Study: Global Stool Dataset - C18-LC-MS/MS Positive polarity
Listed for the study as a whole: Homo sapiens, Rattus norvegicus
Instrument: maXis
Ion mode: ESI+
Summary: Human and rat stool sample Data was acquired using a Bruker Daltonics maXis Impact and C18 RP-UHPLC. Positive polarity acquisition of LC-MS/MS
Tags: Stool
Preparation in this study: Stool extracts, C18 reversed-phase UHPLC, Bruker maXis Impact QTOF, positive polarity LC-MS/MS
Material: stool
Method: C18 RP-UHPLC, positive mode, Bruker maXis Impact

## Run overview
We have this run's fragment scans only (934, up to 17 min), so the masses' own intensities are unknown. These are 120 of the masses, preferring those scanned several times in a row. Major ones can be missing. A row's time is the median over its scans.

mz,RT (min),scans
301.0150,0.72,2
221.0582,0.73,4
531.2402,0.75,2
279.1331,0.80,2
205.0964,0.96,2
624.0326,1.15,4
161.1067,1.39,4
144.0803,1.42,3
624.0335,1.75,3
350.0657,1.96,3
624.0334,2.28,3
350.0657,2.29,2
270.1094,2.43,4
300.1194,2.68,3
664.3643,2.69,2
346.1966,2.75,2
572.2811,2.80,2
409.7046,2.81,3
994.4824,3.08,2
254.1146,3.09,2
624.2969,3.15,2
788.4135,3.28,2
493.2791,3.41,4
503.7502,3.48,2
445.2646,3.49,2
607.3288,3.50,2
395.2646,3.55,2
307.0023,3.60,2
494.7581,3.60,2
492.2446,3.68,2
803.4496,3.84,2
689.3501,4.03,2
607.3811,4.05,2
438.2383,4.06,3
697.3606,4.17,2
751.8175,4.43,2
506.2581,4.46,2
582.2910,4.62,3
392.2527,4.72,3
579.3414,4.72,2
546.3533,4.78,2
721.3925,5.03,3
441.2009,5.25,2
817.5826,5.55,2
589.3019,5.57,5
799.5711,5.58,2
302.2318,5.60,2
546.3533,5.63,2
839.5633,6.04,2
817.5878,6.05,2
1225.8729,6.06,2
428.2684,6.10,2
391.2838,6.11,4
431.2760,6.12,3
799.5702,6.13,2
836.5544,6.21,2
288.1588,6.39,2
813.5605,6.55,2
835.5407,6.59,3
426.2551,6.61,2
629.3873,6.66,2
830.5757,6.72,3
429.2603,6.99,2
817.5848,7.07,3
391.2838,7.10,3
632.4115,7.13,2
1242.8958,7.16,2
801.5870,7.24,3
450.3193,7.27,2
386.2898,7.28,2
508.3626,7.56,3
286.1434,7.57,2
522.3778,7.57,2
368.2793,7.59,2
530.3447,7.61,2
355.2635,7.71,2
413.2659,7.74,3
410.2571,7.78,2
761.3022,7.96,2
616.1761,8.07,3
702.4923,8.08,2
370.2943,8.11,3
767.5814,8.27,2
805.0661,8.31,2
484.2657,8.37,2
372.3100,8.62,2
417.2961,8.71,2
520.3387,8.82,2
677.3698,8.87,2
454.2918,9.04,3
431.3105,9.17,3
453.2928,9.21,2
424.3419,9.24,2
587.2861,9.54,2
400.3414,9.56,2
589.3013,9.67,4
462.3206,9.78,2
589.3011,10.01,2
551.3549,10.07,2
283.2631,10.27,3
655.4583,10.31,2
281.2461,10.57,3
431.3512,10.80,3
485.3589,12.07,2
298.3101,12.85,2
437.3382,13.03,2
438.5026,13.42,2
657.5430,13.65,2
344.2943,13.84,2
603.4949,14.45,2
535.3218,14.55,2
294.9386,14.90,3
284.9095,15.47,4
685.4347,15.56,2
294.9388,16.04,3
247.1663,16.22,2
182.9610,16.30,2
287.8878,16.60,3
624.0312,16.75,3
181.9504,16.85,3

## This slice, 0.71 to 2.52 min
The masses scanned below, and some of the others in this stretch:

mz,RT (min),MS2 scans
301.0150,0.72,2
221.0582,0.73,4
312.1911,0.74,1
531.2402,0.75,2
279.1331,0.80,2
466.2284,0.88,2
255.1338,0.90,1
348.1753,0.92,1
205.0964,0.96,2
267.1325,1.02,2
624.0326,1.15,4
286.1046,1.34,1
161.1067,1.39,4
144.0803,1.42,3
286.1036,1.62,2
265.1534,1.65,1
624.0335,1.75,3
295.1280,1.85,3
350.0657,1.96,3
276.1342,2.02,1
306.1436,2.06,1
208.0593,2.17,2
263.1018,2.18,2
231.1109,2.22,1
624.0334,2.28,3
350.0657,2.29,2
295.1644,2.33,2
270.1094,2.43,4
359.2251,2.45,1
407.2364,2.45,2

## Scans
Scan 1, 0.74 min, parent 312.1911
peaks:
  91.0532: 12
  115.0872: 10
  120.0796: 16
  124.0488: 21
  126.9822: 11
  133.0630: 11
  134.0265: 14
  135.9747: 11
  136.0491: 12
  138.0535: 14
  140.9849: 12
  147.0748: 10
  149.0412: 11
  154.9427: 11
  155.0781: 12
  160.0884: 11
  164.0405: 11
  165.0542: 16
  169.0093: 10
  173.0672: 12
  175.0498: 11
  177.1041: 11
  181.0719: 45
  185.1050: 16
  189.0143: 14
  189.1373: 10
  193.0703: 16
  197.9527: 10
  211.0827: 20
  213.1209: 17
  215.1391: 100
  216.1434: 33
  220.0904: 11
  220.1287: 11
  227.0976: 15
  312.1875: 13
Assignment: Fragments with one fitting formula: 147.0748 C5H11N2O3+, 115.0872 C5H11N2O+. Formula: undetermined. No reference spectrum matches.

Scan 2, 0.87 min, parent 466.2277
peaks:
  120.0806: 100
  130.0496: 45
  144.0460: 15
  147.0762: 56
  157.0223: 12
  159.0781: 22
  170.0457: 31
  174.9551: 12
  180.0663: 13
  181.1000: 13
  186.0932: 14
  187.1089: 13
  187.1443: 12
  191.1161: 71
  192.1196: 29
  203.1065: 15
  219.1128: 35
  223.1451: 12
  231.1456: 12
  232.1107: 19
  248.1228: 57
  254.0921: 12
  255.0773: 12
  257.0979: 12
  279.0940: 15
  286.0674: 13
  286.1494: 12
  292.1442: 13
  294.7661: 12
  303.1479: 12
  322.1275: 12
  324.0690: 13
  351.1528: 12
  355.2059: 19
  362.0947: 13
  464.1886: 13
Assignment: C21H32N5O7+; most likely C21H31N5O7 as [M+H]+. No structure assigned. A better scan would help confirm this. Estimated probability 0.79.
Peaks:
351.1528 C17H23N2O6+
324.0690 C12H12N4O7+•
322.1275 C16H20NO6+
303.1479 C20H19N2O+
292.1442 C18H18N3O+
286.1494 C11H20N5O4+
286.0674 C10H12N3O7+
279.0940 C8H15N4O7+
257.0979 C10H15N3O5+•
254.0921 C14H12N3O2+
248.1228 C9H18N3O5+
232.1107 C17H14N+
219.1128 C12H15N2O2+
203.1065 C13H15O2+
191.1161 C11H15N2O+
187.1443 C9H19N2O2+
187.1089 C11H13N3+•
181.1000 C14H13+
180.0663 C12H8N2+•
159.0781 C9H9N3+•
147.0762 C5H11N2O3+
130.0496 C5H8NO3+
120.0806 C8H10N+
Possible structures for C21H31N5O7 [M+H]+ (probability):
CC(N)C(=O)NC(Cc1ccccc1)C(=O)NC(C(=O)NC(CCC(N)=O)C(=O)O)C(C)O (in silico) (8%)
CC(NC(=O)C(N)Cc1ccccc1)C(=O)NC(C(=O)NC(CCC(N)=O)C(=O)O)C(C)O (in silico) (3%)
none of these (89%)

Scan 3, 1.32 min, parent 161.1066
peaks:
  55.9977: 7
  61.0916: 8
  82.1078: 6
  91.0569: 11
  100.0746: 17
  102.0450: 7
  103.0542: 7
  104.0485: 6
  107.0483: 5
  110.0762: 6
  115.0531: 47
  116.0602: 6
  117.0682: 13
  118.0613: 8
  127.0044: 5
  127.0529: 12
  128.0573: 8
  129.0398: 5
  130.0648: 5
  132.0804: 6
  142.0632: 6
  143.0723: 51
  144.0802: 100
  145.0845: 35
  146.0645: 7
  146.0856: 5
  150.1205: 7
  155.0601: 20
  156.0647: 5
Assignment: [M+H]+ of C10H12N2, probably Tryptamine, NCCc1c[nH]c2ccccc12. Estimated probability 0.80.
Peaks:
144.0802 C10H10N+
143.0723 C10H9N+•
132.0804 C9H10N+
130.0648 C9H8N+ indolylmethyl (quinolinium)
115.0531 C9H7+
104.0485 C7H6N+
103.0542 C8H7+
Possible structures for C10H12N2 [M+H]+ (probability):
Tryptamine, NCCc1c[nH]c2ccccc12 (80%)
none of these (20%)

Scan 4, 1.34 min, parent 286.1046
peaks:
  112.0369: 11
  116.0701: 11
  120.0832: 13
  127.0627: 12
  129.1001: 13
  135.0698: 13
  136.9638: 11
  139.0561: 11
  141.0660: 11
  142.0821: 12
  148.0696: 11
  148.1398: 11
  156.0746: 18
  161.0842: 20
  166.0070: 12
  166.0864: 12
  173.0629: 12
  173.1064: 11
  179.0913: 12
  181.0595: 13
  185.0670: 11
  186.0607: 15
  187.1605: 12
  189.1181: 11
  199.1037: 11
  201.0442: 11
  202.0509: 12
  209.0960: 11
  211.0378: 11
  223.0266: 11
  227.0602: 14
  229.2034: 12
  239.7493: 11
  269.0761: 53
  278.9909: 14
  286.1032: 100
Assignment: Precursor loses NH3 to 269.0761. Fragments with one fitting formula: 116.0701 C5H10NO2+. Formula: undetermined. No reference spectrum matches.

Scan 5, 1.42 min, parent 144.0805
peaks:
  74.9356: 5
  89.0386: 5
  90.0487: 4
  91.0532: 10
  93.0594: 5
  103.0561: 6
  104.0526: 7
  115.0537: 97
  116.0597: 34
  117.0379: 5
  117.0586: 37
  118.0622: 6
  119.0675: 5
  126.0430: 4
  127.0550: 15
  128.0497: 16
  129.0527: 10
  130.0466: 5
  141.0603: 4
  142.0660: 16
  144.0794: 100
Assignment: Elutes with scan 3, and the two masses fit one molecule, C10H12N2, as [M+H]+ there and [M+H-NH3]+ here. So this ion is probably C10H10N+.
Peaks:
144.0794 precursor
128.0497 C9H6N+
115.0537 C9H7+
91.0532 C7H7+
89.0386 C7H5+

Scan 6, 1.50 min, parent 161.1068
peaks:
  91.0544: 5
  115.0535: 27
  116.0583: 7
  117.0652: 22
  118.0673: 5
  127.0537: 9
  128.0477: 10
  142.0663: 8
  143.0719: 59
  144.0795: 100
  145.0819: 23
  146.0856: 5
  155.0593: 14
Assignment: [M+H]+ of C10H12N2, probably Tryptamine, NCCc1c[nH]c2ccccc12. Estimated probability 0.82. Class: Indoles and derivatives.
Peaks:
144.0795 C10H10N+
143.0719 C10H9N+•
115.0535 C9H7+
91.0544 C7H7+
Possible structures for C10H12N2 [M+H]+ (probability):
Tryptamine, NCCc1c[nH]c2ccccc12 (82%)
none of these (18%)

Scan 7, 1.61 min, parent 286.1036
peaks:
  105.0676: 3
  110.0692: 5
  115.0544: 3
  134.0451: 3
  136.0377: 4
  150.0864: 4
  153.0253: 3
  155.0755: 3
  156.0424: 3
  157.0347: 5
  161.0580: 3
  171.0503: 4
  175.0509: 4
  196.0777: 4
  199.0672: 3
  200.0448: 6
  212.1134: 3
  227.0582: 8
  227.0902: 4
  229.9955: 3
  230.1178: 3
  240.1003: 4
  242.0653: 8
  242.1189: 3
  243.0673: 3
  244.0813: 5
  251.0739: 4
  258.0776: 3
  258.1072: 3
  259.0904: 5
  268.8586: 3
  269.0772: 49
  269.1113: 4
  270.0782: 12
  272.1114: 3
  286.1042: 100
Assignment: Precursor loses NH3 to 269.0772. Candidate ion formulas, none certain: C11H16N3O6+, score 0.81; C14H17NNaO4+, score 0.09. Top candidate: [M+H]+ of C11H15N3O6. Under C11H16N3O6+: fragments: 269.0772 C11H13N2O6+, 259.0904 C10H15N2O6+, 258.1072 C10H16N3O5+, 244.0813 C10H14NO6+, 242.0653 C10H12NO6+, 200.0448 C10H6N3O2+, 150.0864 C4H12N3O3+, 136.0377 C7H6NO2+, 134.0451 C4H8NO4+, 115.0544 C9H7+. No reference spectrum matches.

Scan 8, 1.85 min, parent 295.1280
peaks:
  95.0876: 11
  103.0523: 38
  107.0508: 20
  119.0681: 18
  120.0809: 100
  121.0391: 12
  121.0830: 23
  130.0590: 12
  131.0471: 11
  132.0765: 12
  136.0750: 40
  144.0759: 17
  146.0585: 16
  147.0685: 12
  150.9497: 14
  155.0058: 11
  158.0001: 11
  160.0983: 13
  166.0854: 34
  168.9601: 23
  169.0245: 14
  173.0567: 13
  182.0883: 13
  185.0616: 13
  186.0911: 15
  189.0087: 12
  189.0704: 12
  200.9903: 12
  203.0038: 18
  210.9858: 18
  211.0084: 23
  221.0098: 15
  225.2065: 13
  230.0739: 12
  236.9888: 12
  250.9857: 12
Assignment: C14H19N2O5+; most likely C14H18N2O5 as [M+H]+. No structure assigned. Some main peaks are unassigned, so the spectrum may be mixed.

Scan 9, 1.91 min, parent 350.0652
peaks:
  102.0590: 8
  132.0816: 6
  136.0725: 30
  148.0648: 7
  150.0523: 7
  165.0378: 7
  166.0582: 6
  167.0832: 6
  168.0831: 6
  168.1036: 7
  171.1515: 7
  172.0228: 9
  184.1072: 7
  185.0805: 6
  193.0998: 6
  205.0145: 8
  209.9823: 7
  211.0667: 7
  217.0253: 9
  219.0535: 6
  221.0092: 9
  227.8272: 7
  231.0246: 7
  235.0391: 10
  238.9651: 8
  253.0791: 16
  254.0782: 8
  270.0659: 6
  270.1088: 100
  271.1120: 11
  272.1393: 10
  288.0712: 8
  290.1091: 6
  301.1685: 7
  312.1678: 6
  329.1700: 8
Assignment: Ion formula probably C12H12N7O4S+. Estimated probability 0.53.
Peaks:
288.0712 C12H10N5O4+
270.1088 C12H12N7O+
254.0782 C11H8N7O+
235.0391 C8H7N6OS+
185.0805 C10H9N4+
Possible structures for C12H11N7O4S [M+H]+ (probability):
Hydroxytriamterene sulfate, Nc1nc(N)c2nc(-c3ccc(OS(=O)(=O)O)cc3)c(N)nc2n1 (26%)
none of these (74%)

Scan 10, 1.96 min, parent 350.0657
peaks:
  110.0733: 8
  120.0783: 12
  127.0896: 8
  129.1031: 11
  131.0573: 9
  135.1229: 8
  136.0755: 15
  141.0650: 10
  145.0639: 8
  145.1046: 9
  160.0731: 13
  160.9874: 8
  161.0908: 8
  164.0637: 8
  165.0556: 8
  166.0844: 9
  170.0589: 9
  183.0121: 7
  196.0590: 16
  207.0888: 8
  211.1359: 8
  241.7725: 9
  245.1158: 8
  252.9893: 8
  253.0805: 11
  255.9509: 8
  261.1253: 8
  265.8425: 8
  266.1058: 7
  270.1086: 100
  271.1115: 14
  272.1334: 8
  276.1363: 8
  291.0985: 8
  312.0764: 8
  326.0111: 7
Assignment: Tentatively Hydroxytriamterene sulfate, Nc1nc(N)c2nc(-c3ccc(OS(=O)(=O)O)cc3)c(N)nc2n1 (C12H11N7O4S, [M+H]+). Estimated probability 0.67.
Peaks:
270.1086 C12H12N7O+
253.0805 C12H9N6O+
141.0650 C6H9N2O2+
136.0755 C8H10NO+
Possible structures for C12H11N7O4S [M+H]+ (probability):
Hydroxytriamterene sulfate, Nc1nc(N)c2nc(-c3ccc(OS(=O)(=O)O)cc3)c(N)nc2n1 (67%)
none of these (33%)

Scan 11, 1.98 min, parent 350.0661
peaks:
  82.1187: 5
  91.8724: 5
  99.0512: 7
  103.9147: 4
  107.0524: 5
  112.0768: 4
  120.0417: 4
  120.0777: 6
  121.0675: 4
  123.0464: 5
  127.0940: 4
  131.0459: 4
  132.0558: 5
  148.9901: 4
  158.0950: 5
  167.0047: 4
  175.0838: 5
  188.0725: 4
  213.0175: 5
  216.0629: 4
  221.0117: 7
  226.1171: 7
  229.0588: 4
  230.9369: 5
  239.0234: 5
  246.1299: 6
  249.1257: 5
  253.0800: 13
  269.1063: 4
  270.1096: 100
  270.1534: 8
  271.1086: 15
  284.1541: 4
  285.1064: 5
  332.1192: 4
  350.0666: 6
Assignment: C12H12N7O4S+; most likely C12H11N7O4S as [M+H]+. No structure assigned. Estimated probability 0.76.
Peaks:
350.0666 precursor
270.1096 C12H12N7O+
239.0234 C8H7N4O3S+
221.0117 C8H5N4O2S+
216.0629 C8H6N7O+
132.0558 C7H6N3+
Possible structures for C12H11N7O4S [M+H]+ (probability):
Hydroxytriamterene sulfate, Nc1nc(N)c2nc(-c3ccc(OS(=O)(=O)O)cc3)c(N)nc2n1 (40%)
Nc1nc(N)c2nc(-c3cccc(OS(=O)(=O)O)c3)c(N)nc2n1 (in silico) (4%)
none of these (56%)

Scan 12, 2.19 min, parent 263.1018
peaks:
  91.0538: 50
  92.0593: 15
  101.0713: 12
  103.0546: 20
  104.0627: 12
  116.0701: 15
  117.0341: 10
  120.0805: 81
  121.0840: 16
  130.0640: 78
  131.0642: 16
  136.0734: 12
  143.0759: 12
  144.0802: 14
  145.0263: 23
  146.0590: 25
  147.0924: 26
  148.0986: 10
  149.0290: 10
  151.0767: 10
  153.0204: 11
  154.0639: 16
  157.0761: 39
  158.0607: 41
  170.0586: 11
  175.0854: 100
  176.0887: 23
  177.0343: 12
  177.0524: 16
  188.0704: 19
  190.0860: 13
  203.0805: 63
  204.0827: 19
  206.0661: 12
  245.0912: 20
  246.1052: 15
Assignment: Tentatively O=C(O)CC1NC(=O)C(Cc2ccccc2)NC1=O or a related isomer (C13H14N2O4, [M+H]+). Estimated probability 0.64.
Peaks:
245.0912 C13H13N2O3+
203.0805 C11H11N2O2+
190.0860 C11H12NO2+
188.0704 C11H10NO2+
175.0854 C10H11N2O+
170.0586 C11H8NO+
157.0761 C10H9N2+
154.0639 C11H8N+
146.0590 C9H8NO+
144.0802 C10H10N+
130.0640 C9H8N+
120.0805 C8H10N+
117.0341 C8H5O+
116.0701 C5H10NO2+
104.0627 C8H8+•
103.0546 C8H7+
101.0713 C4H9N2O+
91.0538 C7H7+

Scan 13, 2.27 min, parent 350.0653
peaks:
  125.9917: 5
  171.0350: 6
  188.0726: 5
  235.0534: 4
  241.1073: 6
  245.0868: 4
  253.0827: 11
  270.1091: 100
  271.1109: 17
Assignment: C12H12N7O4S+; most likely C12H11N7O4S as [M+H]+. No structure assigned. Estimated probability 0.76.
Peaks:
270.1091 C12H12N7O+
253.0827 C12H9N6O+
125.9917 C3N3O3+
Possible structures for C12H11N7O4S [M+H]+ (probability):
Hydroxytriamterene sulfate, Nc1nc(N)c2nc(-c3ccc(OS(=O)(=O)O)cc3)c(N)nc2n1 (45%)
Nc1nc(N)c2nc(-c3cccc(OS(=O)(=O)O)c3)c(N)nc2n1 (in silico) (4%)
none of these (51%)

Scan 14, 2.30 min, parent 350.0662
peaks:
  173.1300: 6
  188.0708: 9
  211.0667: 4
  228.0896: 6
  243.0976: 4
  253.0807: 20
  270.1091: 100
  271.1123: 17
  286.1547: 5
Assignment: Tentatively Hydroxytriamterene sulfate, Nc1nc(N)c2nc(-c3ccc(OS(=O)(=O)O)cc3)c(N)nc2n1 (C12H11N7O4S, [M+H]+). Estimated probability 0.51.
Peaks:
270.1091 C12H12N7O+
253.0807 C12H9N6O+
243.0976 C11H11N6O+
Possible structures for C12H11N7O4S [M+H]+ (probability):
Hydroxytriamterene sulfate, Nc1nc(N)c2nc(-c3ccc(OS(=O)(=O)O)cc3)c(N)nc2n1 (51%)
Nc1nc(N)c2nc(-c3cccc(OS(=O)(=O)O)c3)c(N)nc2n1 (in silico) (5%)
none of these (44%)

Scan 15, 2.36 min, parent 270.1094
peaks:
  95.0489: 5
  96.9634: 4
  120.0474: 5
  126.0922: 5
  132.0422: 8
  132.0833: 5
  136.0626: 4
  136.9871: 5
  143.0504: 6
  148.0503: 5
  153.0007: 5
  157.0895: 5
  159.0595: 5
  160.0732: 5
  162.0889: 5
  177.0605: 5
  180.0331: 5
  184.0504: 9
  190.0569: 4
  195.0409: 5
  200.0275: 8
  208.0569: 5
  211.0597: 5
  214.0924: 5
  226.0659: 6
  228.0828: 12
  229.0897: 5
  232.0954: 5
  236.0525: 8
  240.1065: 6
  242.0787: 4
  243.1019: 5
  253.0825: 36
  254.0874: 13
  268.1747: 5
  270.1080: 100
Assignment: Ion formula probably C12H12N7O+. May be an in-source fragment.

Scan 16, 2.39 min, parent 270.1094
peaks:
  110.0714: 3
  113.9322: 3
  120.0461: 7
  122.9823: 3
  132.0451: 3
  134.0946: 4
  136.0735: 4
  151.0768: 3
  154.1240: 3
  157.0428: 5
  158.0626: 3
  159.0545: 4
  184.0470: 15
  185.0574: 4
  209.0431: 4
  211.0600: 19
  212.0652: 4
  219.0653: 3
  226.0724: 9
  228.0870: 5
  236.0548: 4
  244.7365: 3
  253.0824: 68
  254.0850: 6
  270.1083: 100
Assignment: Tentatively 4-(2,4,7-triaminopteridin-6-yl)phenol, Nc1nc(N)c2nc(-c3ccc(O)cc3)c(N)nc2n1 (C12H11N7O, [M+H]+). Estimated probability 0.50. Class: Pteridines and derivatives.
Peaks:
270.1083 precursor
253.0824 C12H9N6O+
228.0870 C11H10N5O+
226.0724 C11H8N5O+
211.0600 C11H7N4O+
159.0545 C9H7N2O+
110.0714 C5H8N3+
Possible structures for C12H11N7O [M+H]+ (probability):
4-(2,4,7-triaminopteridin-6-yl)phenol, Nc1nc(N)c2nc(-c3ccc(O)cc3)c(N)nc2n1 (50%)
Nc1nc(N)c2nc(-c3cccc(O)c3)c(N)nc2n1 (in silico) (3%)
none of these (47%)

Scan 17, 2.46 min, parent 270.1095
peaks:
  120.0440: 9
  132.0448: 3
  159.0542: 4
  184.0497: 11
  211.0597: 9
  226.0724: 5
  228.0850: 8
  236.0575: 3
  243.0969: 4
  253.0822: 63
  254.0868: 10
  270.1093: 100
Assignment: Tentatively 4-(2,4,7-triaminopteridin-6-yl)phenol, Nc1nc(N)c2nc(-c3ccc(O)cc3)c(N)nc2n1 (C12H11N7O, [M+H]+). Estimated probability 0.52. Class: Pteridines and derivatives.
Peaks:
270.1093 precursor
253.0822 C12H9N6O+
243.0969 C11H11N6O+
226.0724 C11H8N5O+
211.0597 C11H7N4O+
184.0497 C10H6N3O+
159.0542 C9H7N2O+
132.0448 C8H6NO+
120.0440 C7H6NO+
Possible structures for C12H11N7O [M+H]+ (probability):
4-(2,4,7-triaminopteridin-6-yl)phenol, Nc1nc(N)c2nc(-c3ccc(O)cc3)c(N)nc2n1 (52%)
Nc1nc(N)c2nc(-c3cccc(O)c3)c(N)nc2n1 (in silico) (3%)
none of these (45%)

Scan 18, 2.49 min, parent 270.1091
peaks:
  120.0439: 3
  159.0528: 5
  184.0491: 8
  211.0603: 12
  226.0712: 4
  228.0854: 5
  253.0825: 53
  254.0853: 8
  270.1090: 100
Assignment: Tentatively 4-(2,4,7-triaminopteridin-6-yl)phenol, Nc1nc(N)c2nc(-c3ccc(O)cc3)c(N)nc2n1 (C12H11N7O, [M+H]+). Estimated probability 0.53. Class: Pteridines and derivatives.
Peaks:
270.1090 precursor
253.0825 C12H9N6O+
228.0854 C11H10N5O+
226.0712 C11H8N5O+
211.0603 C11H7N4O+
184.0491 C10H6N3O+
120.0439 C7H6NO+
Possible structures for C12H11N7O [M+H]+ (probability):
4-(2,4,7-triaminopteridin-6-yl)phenol, Nc1nc(N)c2nc(-c3ccc(O)cc3)c(N)nc2n1 (53%)
Nc1nc(N)c2nc(-c3cccc(O)c3)c(N)nc2n1 (in silico) (3%)
none of these (44%)

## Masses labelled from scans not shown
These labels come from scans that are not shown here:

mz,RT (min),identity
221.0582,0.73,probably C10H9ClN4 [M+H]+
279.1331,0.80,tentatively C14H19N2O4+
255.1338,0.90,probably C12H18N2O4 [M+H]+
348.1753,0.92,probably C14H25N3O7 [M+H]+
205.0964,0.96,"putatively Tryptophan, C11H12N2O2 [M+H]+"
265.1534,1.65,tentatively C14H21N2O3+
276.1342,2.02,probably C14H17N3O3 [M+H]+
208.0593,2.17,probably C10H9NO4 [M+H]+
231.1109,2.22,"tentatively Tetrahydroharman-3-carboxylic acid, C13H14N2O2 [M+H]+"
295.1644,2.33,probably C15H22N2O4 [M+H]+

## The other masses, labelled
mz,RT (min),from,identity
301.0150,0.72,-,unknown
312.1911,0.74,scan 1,unknown
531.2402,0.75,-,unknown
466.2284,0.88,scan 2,probably C21H31N5O7 [M+H]+
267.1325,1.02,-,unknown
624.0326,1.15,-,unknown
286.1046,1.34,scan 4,unknown
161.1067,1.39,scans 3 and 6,"likely Tryptamine, C10H12N2 [M+H]+"
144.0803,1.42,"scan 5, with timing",probably [M+H-NH3]+ of the molecule that gives 161.1067 (likely Tryptamine)
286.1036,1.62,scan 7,unknown
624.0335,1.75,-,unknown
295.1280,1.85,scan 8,probably C14H18N2O5 [M+H]+ (the spectrum may be mixed)
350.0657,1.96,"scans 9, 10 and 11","tentatively Hydroxytriamterene sulfate, C12H11N7O4S [M+H]+"
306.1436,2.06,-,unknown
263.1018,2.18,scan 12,"tentatively O=C(O)CC1NC(=O)C(Cc2ccccc2)NC1=O or an isomer, C13H14N2O4 [M+H]+"
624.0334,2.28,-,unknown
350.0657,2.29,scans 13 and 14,"tentatively Hydroxytriamterene sulfate, C12H11N7O4S [M+H]+"
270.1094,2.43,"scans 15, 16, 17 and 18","tentatively 4-(2,4,7-triaminopteridin-6-yl)phenol, C12H11N7O [M+H]+"
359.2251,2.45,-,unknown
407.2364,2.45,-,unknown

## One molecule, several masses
- At 1.39 min, 2 masses probably come from one molecule, likely Tryptamine (C10H12N2): 161.1067 [M+H]+ and 144.0803 [M+H-NH3]+.